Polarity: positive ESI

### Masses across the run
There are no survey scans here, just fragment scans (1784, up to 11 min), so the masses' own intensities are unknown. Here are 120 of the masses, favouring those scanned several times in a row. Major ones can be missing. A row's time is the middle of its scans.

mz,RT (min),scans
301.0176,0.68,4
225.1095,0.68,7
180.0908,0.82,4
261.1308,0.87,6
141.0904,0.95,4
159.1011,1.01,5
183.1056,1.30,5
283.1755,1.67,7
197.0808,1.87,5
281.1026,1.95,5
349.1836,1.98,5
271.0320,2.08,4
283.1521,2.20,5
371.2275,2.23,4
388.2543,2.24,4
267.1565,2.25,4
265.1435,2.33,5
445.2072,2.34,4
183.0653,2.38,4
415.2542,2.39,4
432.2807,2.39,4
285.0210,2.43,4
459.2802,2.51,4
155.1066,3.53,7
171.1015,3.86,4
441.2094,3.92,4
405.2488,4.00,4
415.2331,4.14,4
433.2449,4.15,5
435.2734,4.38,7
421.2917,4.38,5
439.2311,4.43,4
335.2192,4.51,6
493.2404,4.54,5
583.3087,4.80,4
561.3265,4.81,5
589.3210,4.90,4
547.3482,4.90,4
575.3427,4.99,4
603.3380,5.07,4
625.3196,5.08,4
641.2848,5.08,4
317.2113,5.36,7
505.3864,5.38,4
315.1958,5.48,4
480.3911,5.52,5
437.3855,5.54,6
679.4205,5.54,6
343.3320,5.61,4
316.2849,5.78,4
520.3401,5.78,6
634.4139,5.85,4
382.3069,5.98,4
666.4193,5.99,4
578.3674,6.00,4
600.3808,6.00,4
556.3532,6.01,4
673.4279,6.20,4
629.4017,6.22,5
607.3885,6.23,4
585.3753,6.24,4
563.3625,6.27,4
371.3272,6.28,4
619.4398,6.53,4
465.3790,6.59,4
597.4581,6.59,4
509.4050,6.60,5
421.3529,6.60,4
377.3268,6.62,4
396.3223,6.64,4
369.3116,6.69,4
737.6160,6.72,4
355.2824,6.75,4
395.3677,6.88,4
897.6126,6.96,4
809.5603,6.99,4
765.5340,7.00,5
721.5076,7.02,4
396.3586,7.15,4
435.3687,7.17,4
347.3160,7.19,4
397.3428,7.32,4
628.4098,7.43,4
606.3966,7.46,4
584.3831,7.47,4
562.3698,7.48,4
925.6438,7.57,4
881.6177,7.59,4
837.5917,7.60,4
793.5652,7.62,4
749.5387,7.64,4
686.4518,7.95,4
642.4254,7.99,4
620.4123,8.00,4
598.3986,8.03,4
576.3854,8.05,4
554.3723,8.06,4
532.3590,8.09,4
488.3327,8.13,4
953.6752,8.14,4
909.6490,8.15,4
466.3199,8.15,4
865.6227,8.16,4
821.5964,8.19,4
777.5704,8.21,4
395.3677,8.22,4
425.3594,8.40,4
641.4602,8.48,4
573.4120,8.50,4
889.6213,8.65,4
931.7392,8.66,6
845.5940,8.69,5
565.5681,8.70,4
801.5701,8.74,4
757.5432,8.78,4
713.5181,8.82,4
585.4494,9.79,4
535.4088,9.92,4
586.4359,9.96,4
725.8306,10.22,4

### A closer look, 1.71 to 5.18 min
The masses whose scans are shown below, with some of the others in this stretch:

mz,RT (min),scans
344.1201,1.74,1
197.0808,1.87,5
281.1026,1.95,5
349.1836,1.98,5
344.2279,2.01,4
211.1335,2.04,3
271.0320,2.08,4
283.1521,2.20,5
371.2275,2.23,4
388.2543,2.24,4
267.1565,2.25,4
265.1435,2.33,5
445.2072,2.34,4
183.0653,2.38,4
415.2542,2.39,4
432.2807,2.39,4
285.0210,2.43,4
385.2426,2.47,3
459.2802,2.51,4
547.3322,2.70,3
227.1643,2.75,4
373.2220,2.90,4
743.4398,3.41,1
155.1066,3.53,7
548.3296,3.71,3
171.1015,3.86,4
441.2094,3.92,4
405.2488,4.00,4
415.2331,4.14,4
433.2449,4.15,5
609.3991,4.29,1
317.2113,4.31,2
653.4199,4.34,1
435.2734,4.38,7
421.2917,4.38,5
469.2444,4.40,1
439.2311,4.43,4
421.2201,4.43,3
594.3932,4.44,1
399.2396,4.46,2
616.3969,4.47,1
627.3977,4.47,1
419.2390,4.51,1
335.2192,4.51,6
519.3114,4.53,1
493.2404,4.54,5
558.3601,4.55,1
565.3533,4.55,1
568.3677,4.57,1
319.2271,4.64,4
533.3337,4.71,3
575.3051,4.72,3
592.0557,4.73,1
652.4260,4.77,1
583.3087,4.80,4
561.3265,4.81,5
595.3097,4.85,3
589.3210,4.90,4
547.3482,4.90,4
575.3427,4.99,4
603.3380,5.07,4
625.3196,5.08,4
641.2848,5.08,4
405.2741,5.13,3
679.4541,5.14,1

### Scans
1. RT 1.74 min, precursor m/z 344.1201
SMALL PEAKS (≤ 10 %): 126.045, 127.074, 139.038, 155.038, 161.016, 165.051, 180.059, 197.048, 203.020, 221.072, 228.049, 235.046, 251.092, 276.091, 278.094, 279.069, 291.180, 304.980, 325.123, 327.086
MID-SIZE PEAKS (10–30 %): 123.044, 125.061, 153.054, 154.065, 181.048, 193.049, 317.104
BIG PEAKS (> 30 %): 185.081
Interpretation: No formula scored well. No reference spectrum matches.

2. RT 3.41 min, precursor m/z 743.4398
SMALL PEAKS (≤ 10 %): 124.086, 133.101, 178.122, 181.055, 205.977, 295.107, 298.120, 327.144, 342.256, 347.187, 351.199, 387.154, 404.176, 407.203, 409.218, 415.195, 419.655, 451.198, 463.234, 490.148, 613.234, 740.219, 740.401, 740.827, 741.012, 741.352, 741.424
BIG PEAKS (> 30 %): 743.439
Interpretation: Small ions: 124.086 C6H10N3+. No formula scored well. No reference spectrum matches.

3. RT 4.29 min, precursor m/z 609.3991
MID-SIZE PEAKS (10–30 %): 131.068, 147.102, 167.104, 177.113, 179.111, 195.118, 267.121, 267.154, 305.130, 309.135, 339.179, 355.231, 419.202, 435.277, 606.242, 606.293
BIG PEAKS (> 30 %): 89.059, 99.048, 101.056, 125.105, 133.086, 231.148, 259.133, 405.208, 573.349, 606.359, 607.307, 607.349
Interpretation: Ion formula probably C34H57O9+. A better scan would help confirm this.

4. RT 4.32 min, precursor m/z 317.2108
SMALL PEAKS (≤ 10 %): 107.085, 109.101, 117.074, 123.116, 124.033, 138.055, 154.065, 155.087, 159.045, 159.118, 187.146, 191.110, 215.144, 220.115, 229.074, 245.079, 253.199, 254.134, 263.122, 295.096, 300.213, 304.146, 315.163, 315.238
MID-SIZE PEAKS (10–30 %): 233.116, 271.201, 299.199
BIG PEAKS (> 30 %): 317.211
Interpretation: Likely formula C20H28O3 ([M+H]+, ion C20H29O3+).

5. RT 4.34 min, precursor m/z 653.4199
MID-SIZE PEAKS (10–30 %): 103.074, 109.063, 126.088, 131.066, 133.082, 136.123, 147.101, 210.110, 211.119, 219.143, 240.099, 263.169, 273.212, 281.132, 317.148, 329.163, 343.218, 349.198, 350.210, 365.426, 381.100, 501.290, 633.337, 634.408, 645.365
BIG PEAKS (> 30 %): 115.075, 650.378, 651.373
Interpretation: Ion formula probably C30H58N6NaO8+. This spectrum alone may not be enough to confirm it. Estimated probability 0.67.
Possible structures for C15H29N3O4 [2M+Na]+ (probability): CC(C)C(N)C(=O)NC(C(=O)NC(C(=O)O)C(C)C)C(C)C: 22%; none of these: 78%
Fragment ions: 109.063 C5H10NaO+; 115.075 C6H11O2+; 147.101 C7H15O3+; 210.110 C9H17NNaO3+; 211.119 C9H15N4O2+

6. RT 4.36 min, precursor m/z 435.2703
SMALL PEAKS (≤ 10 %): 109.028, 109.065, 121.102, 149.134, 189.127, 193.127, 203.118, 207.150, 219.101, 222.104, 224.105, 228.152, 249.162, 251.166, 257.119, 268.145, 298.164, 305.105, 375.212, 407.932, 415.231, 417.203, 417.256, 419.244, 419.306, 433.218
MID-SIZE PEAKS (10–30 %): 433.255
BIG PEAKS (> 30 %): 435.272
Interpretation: Ion formula probably C23H40NaO6+. A better scan would help confirm this.

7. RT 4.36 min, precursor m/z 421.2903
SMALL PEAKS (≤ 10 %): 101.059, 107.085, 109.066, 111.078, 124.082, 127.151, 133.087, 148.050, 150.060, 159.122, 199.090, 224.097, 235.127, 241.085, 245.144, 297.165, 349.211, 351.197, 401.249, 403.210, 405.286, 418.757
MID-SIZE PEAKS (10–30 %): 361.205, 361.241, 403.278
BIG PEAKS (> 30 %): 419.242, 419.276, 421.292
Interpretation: Mass differences fit H2O to 403.278. Small ions: 107.085 C8H11+. No formula scored well. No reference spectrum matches.

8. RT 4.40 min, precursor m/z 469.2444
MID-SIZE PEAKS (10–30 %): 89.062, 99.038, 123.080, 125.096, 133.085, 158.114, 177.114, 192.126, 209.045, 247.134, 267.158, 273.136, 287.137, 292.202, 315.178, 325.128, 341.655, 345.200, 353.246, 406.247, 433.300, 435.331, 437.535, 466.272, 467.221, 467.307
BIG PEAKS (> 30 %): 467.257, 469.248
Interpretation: Small ions: 125.096 C8H13O+, 123.080 C8H11O+. No formula scored well. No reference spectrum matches.

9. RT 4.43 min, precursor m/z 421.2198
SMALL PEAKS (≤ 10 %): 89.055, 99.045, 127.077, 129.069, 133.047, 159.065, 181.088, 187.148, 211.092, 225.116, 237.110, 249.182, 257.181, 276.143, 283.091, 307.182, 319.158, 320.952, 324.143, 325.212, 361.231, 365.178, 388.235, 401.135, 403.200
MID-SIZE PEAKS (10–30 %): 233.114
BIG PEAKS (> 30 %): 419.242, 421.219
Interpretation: Ion formula probably C21H34NaO7+.

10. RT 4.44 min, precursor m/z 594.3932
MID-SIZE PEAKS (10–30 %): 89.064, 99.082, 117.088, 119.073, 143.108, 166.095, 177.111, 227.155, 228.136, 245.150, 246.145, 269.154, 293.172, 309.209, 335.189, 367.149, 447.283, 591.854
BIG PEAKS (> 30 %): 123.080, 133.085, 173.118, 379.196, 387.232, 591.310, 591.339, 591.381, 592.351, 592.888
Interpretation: Small ions: 173.118 C9H17O3+, 123.080 C8H11O+. No formula scored well. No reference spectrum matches.

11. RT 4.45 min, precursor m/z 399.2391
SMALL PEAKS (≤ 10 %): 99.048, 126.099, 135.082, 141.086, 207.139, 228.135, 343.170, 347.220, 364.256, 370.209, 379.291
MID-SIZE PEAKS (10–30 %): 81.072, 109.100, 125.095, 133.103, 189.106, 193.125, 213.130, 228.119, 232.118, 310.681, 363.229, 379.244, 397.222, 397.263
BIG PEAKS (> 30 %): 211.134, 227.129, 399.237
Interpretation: Ion formula probably C21H35O7+. A better scan would help confirm this.

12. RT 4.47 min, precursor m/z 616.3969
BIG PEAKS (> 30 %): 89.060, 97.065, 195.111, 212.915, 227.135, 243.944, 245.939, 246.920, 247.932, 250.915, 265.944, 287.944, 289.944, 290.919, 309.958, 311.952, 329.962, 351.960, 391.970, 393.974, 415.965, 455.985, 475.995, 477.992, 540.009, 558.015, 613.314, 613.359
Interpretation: Small ions: 97.065 C6H9O+, 89.060 C4H9O2+. Possible markers: 89.060 (polyethylene glycol unit). No formula scored well. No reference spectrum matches.

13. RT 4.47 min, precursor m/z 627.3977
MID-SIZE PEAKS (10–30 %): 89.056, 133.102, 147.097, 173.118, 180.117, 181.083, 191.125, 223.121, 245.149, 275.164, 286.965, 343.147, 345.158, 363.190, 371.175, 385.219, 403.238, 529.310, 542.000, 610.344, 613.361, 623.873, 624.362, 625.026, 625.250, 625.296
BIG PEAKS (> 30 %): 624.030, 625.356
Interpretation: Small ions: 173.118 C9H17O3+. No formula scored well. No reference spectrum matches.

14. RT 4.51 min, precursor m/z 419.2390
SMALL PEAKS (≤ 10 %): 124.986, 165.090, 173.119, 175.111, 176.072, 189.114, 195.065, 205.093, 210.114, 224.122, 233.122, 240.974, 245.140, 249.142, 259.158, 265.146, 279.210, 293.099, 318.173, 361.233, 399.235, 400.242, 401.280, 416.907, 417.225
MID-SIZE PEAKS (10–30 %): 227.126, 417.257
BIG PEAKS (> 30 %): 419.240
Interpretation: No formula scored well. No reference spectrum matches.

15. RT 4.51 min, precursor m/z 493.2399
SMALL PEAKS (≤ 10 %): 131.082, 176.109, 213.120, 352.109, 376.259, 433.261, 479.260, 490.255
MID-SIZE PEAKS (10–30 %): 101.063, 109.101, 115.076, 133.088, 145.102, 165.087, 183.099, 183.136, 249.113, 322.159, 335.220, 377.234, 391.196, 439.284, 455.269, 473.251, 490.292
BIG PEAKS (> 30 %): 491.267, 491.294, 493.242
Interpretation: Ion formula probably C24H38NaO9+. This ion alone may not settle the call.

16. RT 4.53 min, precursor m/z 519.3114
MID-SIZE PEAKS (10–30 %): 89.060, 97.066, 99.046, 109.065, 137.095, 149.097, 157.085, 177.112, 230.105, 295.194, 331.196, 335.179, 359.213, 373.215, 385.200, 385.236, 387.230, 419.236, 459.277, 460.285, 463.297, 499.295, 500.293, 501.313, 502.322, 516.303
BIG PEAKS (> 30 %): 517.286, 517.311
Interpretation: Small ions: 109.065 C7H9O+, 89.060 C4H9O2+. Possible markers: 89.060 (polyethylene glycol unit). No formula scored well. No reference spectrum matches.

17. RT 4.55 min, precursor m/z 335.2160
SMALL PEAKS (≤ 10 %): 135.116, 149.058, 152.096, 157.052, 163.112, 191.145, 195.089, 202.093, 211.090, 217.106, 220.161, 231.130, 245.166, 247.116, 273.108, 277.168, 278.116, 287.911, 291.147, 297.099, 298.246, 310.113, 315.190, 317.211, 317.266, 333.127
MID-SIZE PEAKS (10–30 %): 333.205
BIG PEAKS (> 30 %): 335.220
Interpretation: Small ions: 163.112 C11H15O+. No formula scored well. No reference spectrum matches.

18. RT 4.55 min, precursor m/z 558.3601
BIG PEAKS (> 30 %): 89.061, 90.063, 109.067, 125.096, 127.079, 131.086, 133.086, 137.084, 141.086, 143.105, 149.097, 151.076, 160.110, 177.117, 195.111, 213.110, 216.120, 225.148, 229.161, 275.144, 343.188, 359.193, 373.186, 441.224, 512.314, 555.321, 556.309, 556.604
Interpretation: Small ions: 149.097 C10H13O+, 131.086 C10H11+. No formula scored well. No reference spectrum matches.

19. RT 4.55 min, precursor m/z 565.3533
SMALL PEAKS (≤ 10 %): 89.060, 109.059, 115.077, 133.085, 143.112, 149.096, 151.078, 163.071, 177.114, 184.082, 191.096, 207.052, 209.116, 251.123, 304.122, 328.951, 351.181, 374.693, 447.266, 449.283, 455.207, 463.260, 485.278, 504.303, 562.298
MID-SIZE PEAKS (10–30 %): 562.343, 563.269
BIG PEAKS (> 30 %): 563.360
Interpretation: Small ions: 149.096 C10H13O+, 89.060 C4H9O2+. No formula scored well. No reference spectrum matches.

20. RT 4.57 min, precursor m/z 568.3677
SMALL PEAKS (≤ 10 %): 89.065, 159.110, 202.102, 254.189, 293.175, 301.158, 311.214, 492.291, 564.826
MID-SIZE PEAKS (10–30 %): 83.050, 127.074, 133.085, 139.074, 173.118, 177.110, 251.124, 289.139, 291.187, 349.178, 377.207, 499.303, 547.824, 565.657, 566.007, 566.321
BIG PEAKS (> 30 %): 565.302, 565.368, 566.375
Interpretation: Small ions: 173.118 C9H17O3+, 83.050 C5H7O+. No formula scored well. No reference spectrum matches.

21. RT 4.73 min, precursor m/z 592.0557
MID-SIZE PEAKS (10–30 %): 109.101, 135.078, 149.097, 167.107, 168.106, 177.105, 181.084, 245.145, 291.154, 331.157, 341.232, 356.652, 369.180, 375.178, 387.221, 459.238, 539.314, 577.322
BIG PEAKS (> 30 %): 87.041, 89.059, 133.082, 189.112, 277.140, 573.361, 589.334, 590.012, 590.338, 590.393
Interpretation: Small ions: 109.101 C8H13+, 89.059 C4H9O2+. Possible markers: 89.059 (polyethylene glycol unit). No formula scored well. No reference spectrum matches.

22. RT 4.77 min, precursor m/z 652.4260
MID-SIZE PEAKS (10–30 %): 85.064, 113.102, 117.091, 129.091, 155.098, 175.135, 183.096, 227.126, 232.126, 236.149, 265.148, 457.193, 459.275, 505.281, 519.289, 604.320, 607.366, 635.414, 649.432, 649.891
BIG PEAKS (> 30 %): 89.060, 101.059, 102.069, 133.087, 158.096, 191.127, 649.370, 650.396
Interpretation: Mass differences fit C2H7N to 607.366. Small ions: 158.096 C11H12N+, 129.091 C7H13O2+, 89.060 C4H9O2+. Possible markers: 89.060 (polyethylene glycol unit). No formula scored well. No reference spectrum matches.

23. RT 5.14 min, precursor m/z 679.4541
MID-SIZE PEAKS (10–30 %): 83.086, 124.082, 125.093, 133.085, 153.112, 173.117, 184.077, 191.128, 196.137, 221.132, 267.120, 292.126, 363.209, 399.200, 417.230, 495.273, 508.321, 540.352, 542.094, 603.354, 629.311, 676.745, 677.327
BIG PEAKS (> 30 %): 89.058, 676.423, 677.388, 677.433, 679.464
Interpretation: Small ions: 83.086 C6H11+. No formula scored well. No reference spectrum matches.

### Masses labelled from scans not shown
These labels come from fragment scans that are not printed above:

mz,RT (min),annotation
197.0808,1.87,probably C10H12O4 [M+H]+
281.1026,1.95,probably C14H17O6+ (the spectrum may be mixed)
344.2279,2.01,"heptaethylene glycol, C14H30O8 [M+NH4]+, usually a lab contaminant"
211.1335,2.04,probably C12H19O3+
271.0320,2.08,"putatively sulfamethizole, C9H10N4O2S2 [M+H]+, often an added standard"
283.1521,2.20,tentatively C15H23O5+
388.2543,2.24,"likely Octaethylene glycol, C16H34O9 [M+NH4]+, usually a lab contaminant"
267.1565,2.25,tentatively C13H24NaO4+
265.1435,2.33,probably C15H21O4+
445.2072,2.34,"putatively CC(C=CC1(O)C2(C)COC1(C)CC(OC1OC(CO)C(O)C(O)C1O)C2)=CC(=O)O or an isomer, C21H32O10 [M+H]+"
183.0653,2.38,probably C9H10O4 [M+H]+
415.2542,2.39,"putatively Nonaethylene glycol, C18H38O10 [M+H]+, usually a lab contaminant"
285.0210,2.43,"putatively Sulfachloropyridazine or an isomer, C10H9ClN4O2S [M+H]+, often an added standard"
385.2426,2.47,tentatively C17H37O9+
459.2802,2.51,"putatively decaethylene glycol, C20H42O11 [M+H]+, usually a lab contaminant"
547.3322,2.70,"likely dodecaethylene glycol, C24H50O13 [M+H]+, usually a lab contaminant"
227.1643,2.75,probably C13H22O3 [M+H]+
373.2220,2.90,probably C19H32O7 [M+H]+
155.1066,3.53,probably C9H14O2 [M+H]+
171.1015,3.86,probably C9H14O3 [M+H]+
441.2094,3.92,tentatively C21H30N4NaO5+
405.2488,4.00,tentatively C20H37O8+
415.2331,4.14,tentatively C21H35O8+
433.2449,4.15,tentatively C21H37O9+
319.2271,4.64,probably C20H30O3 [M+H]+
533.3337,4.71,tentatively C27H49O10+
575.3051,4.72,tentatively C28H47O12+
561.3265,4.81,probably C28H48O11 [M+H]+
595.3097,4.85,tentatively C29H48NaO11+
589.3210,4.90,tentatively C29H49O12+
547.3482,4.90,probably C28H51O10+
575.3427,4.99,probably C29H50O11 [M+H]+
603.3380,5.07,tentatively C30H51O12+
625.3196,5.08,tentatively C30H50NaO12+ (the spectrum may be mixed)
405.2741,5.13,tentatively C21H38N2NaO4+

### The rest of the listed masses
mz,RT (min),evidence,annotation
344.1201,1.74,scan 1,unassigned
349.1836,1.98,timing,"probably [M+Na]+ of the molecule that gives 344.2279 (heptaethylene glycol), usually a lab contaminant"
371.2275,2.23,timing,"probably [M+H]+ of the molecule that gives 388.2543 (likely Octaethylene glycol), usually a lab contaminant"
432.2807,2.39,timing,"probably [M+NH4]+ of the molecule that gives 415.2542 (putatively Nonaethylene glycol), usually a lab contaminant"
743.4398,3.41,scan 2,unassigned
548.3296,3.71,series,"likely an ethoxylated polymer, one of a series 44.026 Da apart in neutral mass"
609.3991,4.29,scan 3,tentatively C34H57O9+
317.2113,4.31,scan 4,probably C20H28O3 [M+H]+
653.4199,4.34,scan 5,tentatively C30H58N6NaO8+
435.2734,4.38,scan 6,tentatively C23H40NaO6+
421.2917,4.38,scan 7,unassigned
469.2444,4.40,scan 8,unassigned
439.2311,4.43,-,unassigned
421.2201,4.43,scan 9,tentatively C21H34NaO7+
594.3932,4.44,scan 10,unassigned
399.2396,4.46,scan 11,tentatively C21H35O7+
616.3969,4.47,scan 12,unassigned
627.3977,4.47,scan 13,unassigned
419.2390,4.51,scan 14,unassigned
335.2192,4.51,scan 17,unassigned
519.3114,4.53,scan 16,unassigned
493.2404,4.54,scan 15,tentatively C24H38NaO9+
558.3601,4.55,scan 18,unassigned
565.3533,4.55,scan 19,unassigned
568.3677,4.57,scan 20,unassigned
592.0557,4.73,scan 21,unassigned
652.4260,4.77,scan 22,unassigned
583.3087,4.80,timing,probably [M+Na]+ of the molecule that gives 561.3265 (C28H48O11)
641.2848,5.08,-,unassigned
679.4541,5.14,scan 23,unassigned

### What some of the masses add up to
- At 2.01 min, 2 masses probably come from one molecule, heptaethylene glycol (C14H30O8), usually a lab contaminant: 344.2279 [M+NH4]+ and 349.1836 [M+Na]+.
- At 2.24 min, 2 masses probably come from one molecule, likely Octaethylene glycol (C16H34O9), usually a lab contaminant: 388.2543 [M+NH4]+ and 371.2275 [M+H]+.
- At 2.39 min, 2 masses probably come from one molecule, putatively Nonaethylene glycol (C18H38O10), usually a lab contaminant: 415.2542 [M+H]+ and 432.2807 [M+NH4]+.
- At 4.81 min, 2 masses probably come from one molecule, C28H48O11: 561.3265 [M+H]+ and 583.3087 [M+Na]+.